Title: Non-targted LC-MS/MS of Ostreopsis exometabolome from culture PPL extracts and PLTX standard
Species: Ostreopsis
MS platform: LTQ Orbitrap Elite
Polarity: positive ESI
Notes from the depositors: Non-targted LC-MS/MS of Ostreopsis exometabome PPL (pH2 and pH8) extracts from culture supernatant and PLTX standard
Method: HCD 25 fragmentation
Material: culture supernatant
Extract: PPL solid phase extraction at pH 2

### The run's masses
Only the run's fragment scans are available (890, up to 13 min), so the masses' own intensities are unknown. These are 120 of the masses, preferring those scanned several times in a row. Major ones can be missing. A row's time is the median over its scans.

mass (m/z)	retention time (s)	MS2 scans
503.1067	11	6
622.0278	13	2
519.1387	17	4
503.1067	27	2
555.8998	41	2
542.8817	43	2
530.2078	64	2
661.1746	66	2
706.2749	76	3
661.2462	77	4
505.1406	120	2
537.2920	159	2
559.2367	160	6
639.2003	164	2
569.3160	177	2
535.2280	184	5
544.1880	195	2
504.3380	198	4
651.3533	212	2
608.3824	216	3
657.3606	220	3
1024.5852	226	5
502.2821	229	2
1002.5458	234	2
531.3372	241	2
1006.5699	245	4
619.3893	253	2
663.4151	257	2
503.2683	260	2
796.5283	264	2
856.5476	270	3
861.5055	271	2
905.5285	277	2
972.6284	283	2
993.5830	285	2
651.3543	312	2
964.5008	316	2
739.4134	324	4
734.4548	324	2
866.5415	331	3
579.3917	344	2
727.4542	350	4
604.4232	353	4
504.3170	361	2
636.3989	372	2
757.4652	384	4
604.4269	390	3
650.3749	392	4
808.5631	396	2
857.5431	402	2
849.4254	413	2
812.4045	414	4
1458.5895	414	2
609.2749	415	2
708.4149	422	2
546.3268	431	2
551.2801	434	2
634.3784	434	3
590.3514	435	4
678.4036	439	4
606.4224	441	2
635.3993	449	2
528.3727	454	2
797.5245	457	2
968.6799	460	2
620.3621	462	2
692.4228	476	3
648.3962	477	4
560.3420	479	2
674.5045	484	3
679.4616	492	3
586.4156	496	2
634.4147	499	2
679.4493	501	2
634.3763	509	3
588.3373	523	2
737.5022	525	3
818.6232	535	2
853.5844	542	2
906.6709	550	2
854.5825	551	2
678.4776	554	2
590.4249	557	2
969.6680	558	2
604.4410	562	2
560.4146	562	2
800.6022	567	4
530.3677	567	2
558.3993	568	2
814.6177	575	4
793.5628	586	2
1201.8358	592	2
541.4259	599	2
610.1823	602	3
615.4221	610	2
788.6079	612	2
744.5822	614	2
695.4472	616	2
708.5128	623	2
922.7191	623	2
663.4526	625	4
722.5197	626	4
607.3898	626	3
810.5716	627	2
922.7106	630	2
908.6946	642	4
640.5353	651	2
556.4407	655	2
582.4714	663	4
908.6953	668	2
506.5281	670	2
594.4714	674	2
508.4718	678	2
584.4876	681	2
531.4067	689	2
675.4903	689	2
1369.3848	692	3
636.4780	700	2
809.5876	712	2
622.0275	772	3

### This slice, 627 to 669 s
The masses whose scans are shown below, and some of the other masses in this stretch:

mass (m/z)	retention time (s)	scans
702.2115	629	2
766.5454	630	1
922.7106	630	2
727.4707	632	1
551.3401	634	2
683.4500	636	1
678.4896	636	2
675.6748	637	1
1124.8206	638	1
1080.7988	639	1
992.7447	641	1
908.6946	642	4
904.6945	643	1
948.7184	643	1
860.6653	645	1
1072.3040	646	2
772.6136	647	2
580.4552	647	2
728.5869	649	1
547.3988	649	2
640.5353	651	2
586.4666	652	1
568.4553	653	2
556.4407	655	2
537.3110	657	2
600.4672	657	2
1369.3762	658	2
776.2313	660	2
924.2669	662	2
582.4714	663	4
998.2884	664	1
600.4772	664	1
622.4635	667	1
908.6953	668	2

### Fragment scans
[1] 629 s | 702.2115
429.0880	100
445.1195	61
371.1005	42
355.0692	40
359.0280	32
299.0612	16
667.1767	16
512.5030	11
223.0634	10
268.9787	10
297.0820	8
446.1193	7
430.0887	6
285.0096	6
Likely siloxane background ion.

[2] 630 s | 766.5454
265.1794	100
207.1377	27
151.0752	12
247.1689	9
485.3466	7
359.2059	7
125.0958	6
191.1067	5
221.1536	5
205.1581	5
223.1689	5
Ion formula probably C43H76NO10+.
Fragment ions: 485.3466 = C27H49O7+; 359.2059 = C18H31O7+; 265.1794 = C16H25O3+; 247.1689 = C16H23O2+; 223.1689 = C14H23O2+; 221.1536 = C14H21O2+; 207.1377 = C13H19O2+; 205.1581 = C14H21O+; 191.1067 = C12H15O2+; 151.0752 = C9H11O2+; 125.0958 = C8H13O+
Possible structures for C43H72O10 [M+NH4]+ (probability): CCC(C(=O)O)C1OC(C(C)C(O)C(C)C(=O)C(CC)C2OC3(C=CCC4(CCC(C)(C5CCC(O)(CC)C(C)O5)O4)O3)C(C)CC2C)C(C)CC1C (20%); CCC(C(C)=O)C1CCC(C)C(C(C)C(O)C(C)C(=O)C(CC)C2OC3(C=CC(O)C4(CCC(C)(C5CCC(O)(CC)C(C)O5)O4)O3)C(C)CC2C)O1 (17%); CCC(C(C)=O)C1CCC(C)C(C(C)C(O)C(C)C(=O)C(CC)C2OC3(CCC(=O)C4(CCC(C)(C5CCC(O)(CC)C(C)O5)O4)O3)C(C)CC2C)O1 (7%); CCC(C(=O)C(C)CC(C)C1OC(C)(C(CC)C(=O)O)CCC1C)C1OC2(C=CC(O)C3(CCC(C)(C4CCC(O)(CC)C(C)O4)O3)O2)C(C)CC1C (5%); other (51%)

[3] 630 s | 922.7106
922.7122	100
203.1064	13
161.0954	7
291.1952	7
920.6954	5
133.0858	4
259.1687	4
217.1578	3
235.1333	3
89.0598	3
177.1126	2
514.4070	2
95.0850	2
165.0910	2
By mass alone: 95.0850 C7H11+, 89.0598 C4H9O2+. No confident formula. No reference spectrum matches.

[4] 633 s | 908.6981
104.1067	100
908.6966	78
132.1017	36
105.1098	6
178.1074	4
Ion formula probably C56H94NO8+.
Fragment ions: 908.6966 = C56H94NO8+ precursor; 178.1074 = C7H16NO4+; 132.1017 = C6H14NO2+; 104.1067 = C5H14NO+

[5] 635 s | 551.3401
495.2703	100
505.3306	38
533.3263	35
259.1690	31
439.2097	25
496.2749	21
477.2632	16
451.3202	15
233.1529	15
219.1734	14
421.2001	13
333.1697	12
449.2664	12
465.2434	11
Likely formula C34H46O6 ([M+H]+, ion C34H47O6+).
Fragment ions: 533.3263 = C34H45O5+ (H2O lost); 505.3306 = C33H45O4+ (CH2O2 lost); 477.2632 = C30H37O5+ (C4H10O lost); 451.3202 = C30H43O3+ (C4H4O3 lost); 449.2664 = C29H37O4+ (C5H10O2 lost); 439.2097 = C26H31O6+ (C8H16 lost); 421.2001 = C26H29O5+ (C8H18O lost); 333.1697 = C19H25O5+; 259.1690 = C17H23O2+; 233.1529 = C15H21O2+; 219.1734 = C15H23O+

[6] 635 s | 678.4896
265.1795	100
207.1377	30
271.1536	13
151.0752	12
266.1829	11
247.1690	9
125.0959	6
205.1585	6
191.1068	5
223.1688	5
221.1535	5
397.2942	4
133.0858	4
By mass alone: 125.0959 C8H13O+. Ranked ion formulas (unconfirmed): C36H73NO6PS+ 0.09. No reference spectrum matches.

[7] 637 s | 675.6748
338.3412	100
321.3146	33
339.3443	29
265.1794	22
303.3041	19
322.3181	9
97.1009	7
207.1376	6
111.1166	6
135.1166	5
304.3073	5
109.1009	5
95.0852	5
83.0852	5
Ion formula C44H87N2O2+; adduct and structure open. Class: Fatty Acyls.
Fragment ions: 338.3412 = C22H44NO+; 321.3146 = C22H41O+; 303.3041 = C22H39+; 207.1376 = C13H19O2+; 135.1166 = C10H15+; 111.1166 = C8H15+; 109.1009 = C8H13+; 97.1009 = C7H13+; 95.0852 = C7H11+; 83.0852 = C6H11+

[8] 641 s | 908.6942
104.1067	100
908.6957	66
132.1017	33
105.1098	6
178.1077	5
Ion formula probably C56H94NO8+.
Fragment ions: 908.6957 = C56H94NO8+ precursor; 178.1077 = C7H16NO4+; 132.1017 = C6H14NO2+; 104.1067 = C5H14NO+

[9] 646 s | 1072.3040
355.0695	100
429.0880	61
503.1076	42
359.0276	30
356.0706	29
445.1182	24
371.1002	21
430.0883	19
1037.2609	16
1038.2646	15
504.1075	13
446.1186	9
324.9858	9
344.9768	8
Likely siloxane background ion.

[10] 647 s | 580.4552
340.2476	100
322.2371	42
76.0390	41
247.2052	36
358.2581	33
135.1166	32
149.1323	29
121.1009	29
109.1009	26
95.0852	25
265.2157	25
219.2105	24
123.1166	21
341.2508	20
Ion formula probably C34H62NO6+.
Fragment ions: 358.2581 = C19H36NO5+; 340.2476 = C19H34NO4+; 322.2371 = C19H32NO3+; 265.2157 = C17H29O2+; 247.2052 = C17H27O+; 219.2105 = C16H27+; 149.1323 = C11H17+; 135.1166 = C10H15+; 123.1166 = C9H15+; 121.1009 = C9H13+; 109.1009 = C8H13+; 95.0852 = C7H11+; 76.0390 = C2H6NO2+

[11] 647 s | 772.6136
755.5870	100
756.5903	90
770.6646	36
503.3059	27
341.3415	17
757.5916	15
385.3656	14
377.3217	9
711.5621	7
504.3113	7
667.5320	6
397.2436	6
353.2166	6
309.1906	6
Tentatively CCCCCCCCCCCCCCCCCCOCCOCCOCCOCCOCCOCCOCCOCCOCCOCCOCCO or a related isomer (C40H82O12, [M+NH4]+). A better scan would help confirm this.
Fragment ions: 755.5870 = C40H83O12+ (NH3 lost); 711.5621 = C38H79O11+ (C2H7NO lost); 667.5320 = C36H75O10+ (C4H11NO2 lost); 503.3059 = C22H47O12+; 397.2436 = C18H37O9+; 385.3656 = C24H49O3+; 353.2166 = C16H33O8+; 341.3415 = C22H45O2+; 309.1906 = C14H29O7+

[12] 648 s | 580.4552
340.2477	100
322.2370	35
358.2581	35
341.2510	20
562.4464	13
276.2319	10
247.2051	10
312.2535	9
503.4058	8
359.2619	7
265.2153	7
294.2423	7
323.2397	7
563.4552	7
Ion formula probably C34H62NO6+. A better scan would help confirm this.
Fragment ions: 562.4464 = C34H60NO5+ (H2O lost); 358.2581 = C19H36NO5+; 340.2477 = C19H34NO4+; 322.2370 = C19H32NO3+; 312.2535 = C18H34NO3+; 294.2423 = C18H32NO2+; 276.2319 = C18H30NO+; 265.2153 = C17H29O2+; 247.2051 = C17H27O+

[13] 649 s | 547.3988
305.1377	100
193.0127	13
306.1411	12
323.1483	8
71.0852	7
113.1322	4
Likely formula C33H54O6 ([M+H]+, ion C33H55O6+). Class: Benzene and substituted derivatives.
Fragment ions: 323.1483 = C17H23O6+; 305.1377 = C17H21O5+; 193.0127 = C9H5O5+; 113.1322 = C8H17+; 71.0852 = C5H11+

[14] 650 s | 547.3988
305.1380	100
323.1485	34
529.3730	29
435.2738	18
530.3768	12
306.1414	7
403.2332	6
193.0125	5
Likely Tris(2-ethylhexyl)trimellitate, CCCCC(CC)COC(=O)c1ccc(C(=O)OCC(CC)CCCC)c(C(=O)OCC(CC)CCCC)c1 or a close isomer (C33H54O6, [M+H]+). Class: Benzene and substituted derivatives.
Fragment ions: 435.2738 = C25H39O6+ (C8H16 lost); 323.1485 = C17H23O6+; 305.1380 = C17H21O5+; 193.0125 = C9H5O5+
Possible structures for C33H54O6 [M+H]+ (probability): Tris(2-ethylhexyl)trimellitate, CCCCC(CC)COC(=O)c1ccc(C(=O)OCC(CC)CCCC)c(C(=O)OCC(CC)CCCC)c1 (15%); trioctyl benzene-1,2,4-tricarboxylate, CCCCCCCCOC(=O)c1ccc(C(=O)OCCCCCCCC)c(C(=O)OCCCCCCCC)c1 (13%); trioctan-2-yl benzene-1,2,4-tricarboxylate, CCCCCCC(C)OC(=O)c1ccc(C(=O)OC(C)CCCCCC)c(C(=O)OC(C)CCCCCC)c1 (4%); tris(6-methylheptyl) benzene-1,2,4-tricarboxylate, CC(C)CCCCCOC(=O)c1ccc(C(=O)OCCCCCC(C)C)c(C(=O)OCCCCCC(C)C)c1 (3%); tris(6-methylheptyl) benzene-1,3,5-tricarboxylate, CC(C)CCCCCOC(=O)c1cc(C(=O)OCCCCCC(C)C)cc(C(=O)OCCCCCC(C)C)c1 (3%); other (62%)

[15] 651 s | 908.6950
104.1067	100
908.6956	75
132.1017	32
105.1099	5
Ion formula probably C56H94NO8+.
Fragment ions: 908.6956 = C56H94NO8+ precursor; 132.1017 = C6H14NO2+; 104.1067 = C5H14NO+

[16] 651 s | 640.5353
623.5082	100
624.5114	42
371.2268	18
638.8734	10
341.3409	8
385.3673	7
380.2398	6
Tentatively CCCCCCCCCCCCCCCCCCOCCOCCOCCOCCOCCOCCOCCOCCO or a related isomer (C34H70O9, [M+NH4]+). Class: Organooxygen compounds. A better scan would help confirm this.
Fragment ions: 623.5082 = C34H71O9+ (NH3 lost); 371.2268 = C16H35O9+; 341.3409 = C22H45O2+

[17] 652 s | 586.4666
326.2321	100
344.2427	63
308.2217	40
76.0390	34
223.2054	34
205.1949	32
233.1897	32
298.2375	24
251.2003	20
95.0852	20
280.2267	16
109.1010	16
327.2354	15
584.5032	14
Ranked ion formulas (unconfirmed): C33H64NO7+ 0.71. Assuming C33H64NO7+: assigned ions: 344.2427 C18H34NO5+, 326.2321 C18H32NO4+, 308.2217 C18H30NO3+, 298.2375 C17H32NO3+, 280.2267 C17H30NO2+, 251.2003 C16H27O2+, 233.1897 C16H25O+, 223.2054 C15H27O+, 205.1949 C15H25+, 109.1010 C8H13+, 95.0852 C7H11+, 76.0390 C2H6NO2+. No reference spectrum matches.

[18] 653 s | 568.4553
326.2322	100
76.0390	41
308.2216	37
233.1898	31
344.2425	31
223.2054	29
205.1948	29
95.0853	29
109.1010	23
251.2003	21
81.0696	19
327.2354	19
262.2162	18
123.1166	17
Ion formula probably C33H62NO6+. This spectrum alone may not be enough to confirm it.
Fragment ions: 344.2425 = C18H34NO5+; 326.2322 = C18H32NO4+; 308.2216 = C18H30NO3+; 262.2162 = C17H28NO+; 251.2003 = C16H27O2+; 233.1898 = C16H25O+; 223.2054 = C15H27O+; 205.1948 = C15H25+; 123.1166 = C9H15+; 109.1010 = C8H13+; 95.0853 = C7H11+; 81.0696 = C6H9+

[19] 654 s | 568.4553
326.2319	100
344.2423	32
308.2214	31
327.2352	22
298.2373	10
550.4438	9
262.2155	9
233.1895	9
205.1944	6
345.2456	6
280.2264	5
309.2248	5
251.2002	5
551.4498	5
Ranked ion formulas (unconfirmed): C33H62NO6+ 0.80. Top candidate: [M+H]+ of C33H61NO6. Assuming C33H62NO6+: assigned product ions: 550.4438 C33H60NO5+, 344.2423 C18H34NO5+, 326.2319 C18H32NO4+, 308.2214 C18H30NO3+, 298.2373 C17H32NO3+, 280.2264 C17H30NO2+, 262.2155 C17H28NO+, 251.2002 C16H27O2+, 233.1895 C16H25O+, 205.1944 C15H25+. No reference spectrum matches.

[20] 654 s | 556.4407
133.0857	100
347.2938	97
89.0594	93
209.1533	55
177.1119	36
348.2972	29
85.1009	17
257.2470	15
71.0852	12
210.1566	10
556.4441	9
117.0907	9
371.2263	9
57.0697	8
Tentatively Octaethylene glycol monododecyl ether, CCCCCCCCCCCCOCCOCCOCCOCCOCCOCCOCCOCCO or a related isomer (C28H58O9, [M+NH4]+). Class: Organooxygen compounds.
Fragment ions: 556.4441 = C28H62NO9+ precursor; 371.2263 = C16H35O9+ (C12H27N lost); 257.2470 = C16H33O2+; 209.1533 = C13H21O2+; 177.1119 = C8H17O4+; 117.0907 = C6H13O2+; 89.0594 = C4H9O2+; 85.1009 = C6H13+; 71.0852 = C5H11+; 57.0697 = C4H9+

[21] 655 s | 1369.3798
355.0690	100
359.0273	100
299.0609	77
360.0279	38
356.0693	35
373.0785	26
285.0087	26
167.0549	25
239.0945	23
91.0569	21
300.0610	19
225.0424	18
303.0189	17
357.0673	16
Likely siloxane background ion.

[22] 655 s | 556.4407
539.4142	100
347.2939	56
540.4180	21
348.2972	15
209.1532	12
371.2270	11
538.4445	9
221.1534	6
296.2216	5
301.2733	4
Tentatively Octaethylene glycol monododecyl ether, CCCCCCCCCCCCOCCOCCOCCOCCOCCOCCOCCOCCO or a related isomer (C28H58O9, [M+NH4]+). Class: Organooxygen compounds. A better scan would help confirm this.
Fragment ions: 539.4142 = C28H59O9+ (NH3 lost); 371.2270 = C16H35O9+ (C12H27N lost); 301.2733 = C18H37O3+; 296.2216 = C17H30NO3+; 221.1534 = C14H21O2+; 209.1532 = C13H21O2+

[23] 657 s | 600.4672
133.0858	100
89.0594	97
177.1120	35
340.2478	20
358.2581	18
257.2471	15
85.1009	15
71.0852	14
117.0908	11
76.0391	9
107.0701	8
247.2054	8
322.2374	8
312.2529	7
Ion formula C30H66NO10+; adduct and structure open. Class: Organooxygen compounds.
Fragment ions: 322.2374 = C19H32NO3+; 312.2529 = C18H34NO3+; 257.2471 = C16H33O2+; 247.2054 = C17H27O+; 177.1120 = C8H17O4+; 117.0908 = C6H13O2+; 107.0701 = C4H11O3+; 89.0594 = C4H9O2+; 85.1009 = C6H13+; 71.0852 = C5H11+

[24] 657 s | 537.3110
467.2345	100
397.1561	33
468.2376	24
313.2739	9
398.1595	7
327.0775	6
Ion formula probably C33H46O4P+. Class: Organic phosphoric acids and derivatives.
Fragment ions: 467.2345 = C28H36O4P+ (C5H10 lost); 397.1561 = C23H26O4P+ (C10H20 lost); 327.0775 = C18H16O4P+
Possible structures for C33H45O4P [M+H]+ (probability): tris[4-(2-methylbutan-2-yl)phenyl] phosphate, CCC(C)(C)c1ccc(OP(=O)(Oc2ccc(C(C)(C)CC)cc2)Oc2ccc(C(C)(C)CC)cc2)cc1 (36%); tris[2-(2-methylbutan-2-yl)phenyl] phosphate, CCC(C)(C)c1ccccc1OP(=O)(Oc1ccccc1C(C)(C)CC)Oc1ccccc1C(C)(C)CC (10%); tris(2-pentylphenyl) phosphate, CCCCCc1ccccc1OP(=O)(Oc1ccccc1CCCCC)Oc1ccccc1CCCCC (4%); tris(4-pentylphenyl) phosphate, CCCCCc1ccc(OP(=O)(Oc2ccc(CCCCC)cc2)Oc2ccc(CCCCC)cc2)cc1 (4%); other (46%)

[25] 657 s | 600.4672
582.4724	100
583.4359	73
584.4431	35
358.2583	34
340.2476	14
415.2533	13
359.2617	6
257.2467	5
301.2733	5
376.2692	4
Ion formula C30H66NO10+; adduct and structure open. A better scan would help confirm this. Much of the strong signal is not assigned to this ion.

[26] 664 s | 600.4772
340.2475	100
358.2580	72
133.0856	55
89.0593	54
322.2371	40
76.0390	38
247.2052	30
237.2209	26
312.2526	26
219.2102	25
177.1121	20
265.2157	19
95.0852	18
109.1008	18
By mass alone: 109.1008 C8H13+, 95.0852 C7H11+, 89.0593 C4H9O2+, 76.0390 C2H6NO2+. No confident formula. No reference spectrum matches.

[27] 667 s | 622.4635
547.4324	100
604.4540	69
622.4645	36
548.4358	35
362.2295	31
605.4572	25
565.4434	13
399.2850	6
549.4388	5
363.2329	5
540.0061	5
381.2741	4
Likely formula C34H65NO7 ([M+Na]+, ion C34H65NNaO7+). Another ion of the same compound would help confirm this.
Fragment ions: 622.4645 = C34H65NNaO7+ precursor; 604.4540 = C34H63NNaO6+ (H2O lost); 547.4324 = C32H60NaO5+ (C2H5NO2 lost); 362.2295 = C19H33NNaO4+

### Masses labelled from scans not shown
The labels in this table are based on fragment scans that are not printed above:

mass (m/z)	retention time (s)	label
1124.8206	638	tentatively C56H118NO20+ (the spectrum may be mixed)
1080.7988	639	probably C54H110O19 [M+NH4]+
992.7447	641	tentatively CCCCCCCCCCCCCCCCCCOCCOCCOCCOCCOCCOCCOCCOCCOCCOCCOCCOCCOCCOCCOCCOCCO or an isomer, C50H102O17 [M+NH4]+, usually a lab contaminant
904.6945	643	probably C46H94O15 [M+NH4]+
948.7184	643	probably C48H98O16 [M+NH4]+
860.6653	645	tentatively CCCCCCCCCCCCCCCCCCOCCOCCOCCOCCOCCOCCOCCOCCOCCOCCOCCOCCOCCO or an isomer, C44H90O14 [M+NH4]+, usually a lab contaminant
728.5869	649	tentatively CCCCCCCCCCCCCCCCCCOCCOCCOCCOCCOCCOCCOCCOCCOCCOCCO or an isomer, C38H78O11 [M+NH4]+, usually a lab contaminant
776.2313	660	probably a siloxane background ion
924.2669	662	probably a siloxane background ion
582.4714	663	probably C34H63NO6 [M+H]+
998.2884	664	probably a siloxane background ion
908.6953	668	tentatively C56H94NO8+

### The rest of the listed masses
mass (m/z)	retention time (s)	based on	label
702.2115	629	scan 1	probably a siloxane background ion
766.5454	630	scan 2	tentatively C43H76NO10+
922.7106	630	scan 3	unknown
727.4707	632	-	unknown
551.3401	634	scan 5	probably C34H46O6 [M+H]+
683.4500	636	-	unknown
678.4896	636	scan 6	unknown
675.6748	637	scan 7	C44H87N2O2+
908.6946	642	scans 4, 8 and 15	tentatively C56H94NO8+
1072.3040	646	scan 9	probably a siloxane background ion
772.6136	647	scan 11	tentatively CCCCCCCCCCCCCCCCCCOCCOCCOCCOCCOCCOCCOCCOCCOCCOCCOCCO or an isomer, C40H82O12 [M+NH4]+, usually a lab contaminant
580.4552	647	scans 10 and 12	tentatively C34H62NO6+
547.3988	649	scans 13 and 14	likely Tris(2-ethylhexyl)trimellitate or an isomer, C33H54O6 [M+H]+, usually a lab contaminant
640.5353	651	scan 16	tentatively CCCCCCCCCCCCCCCCCCOCCOCCOCCOCCOCCOCCOCCOCCO or an isomer, C34H70O9 [M+NH4]+, usually a lab contaminant
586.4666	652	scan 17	unknown
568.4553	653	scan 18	tentatively C33H62NO6+
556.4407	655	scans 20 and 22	tentatively Octaethylene glycol monododecyl ether or an isomer, C28H58O9 [M+NH4]+, usually a lab contaminant
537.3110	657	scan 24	tentatively C33H46O4P+
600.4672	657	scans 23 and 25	C30H66NO10+
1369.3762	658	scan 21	probably a siloxane background ion
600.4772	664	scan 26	unknown
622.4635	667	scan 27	probably C34H65NO7 [M+Na]+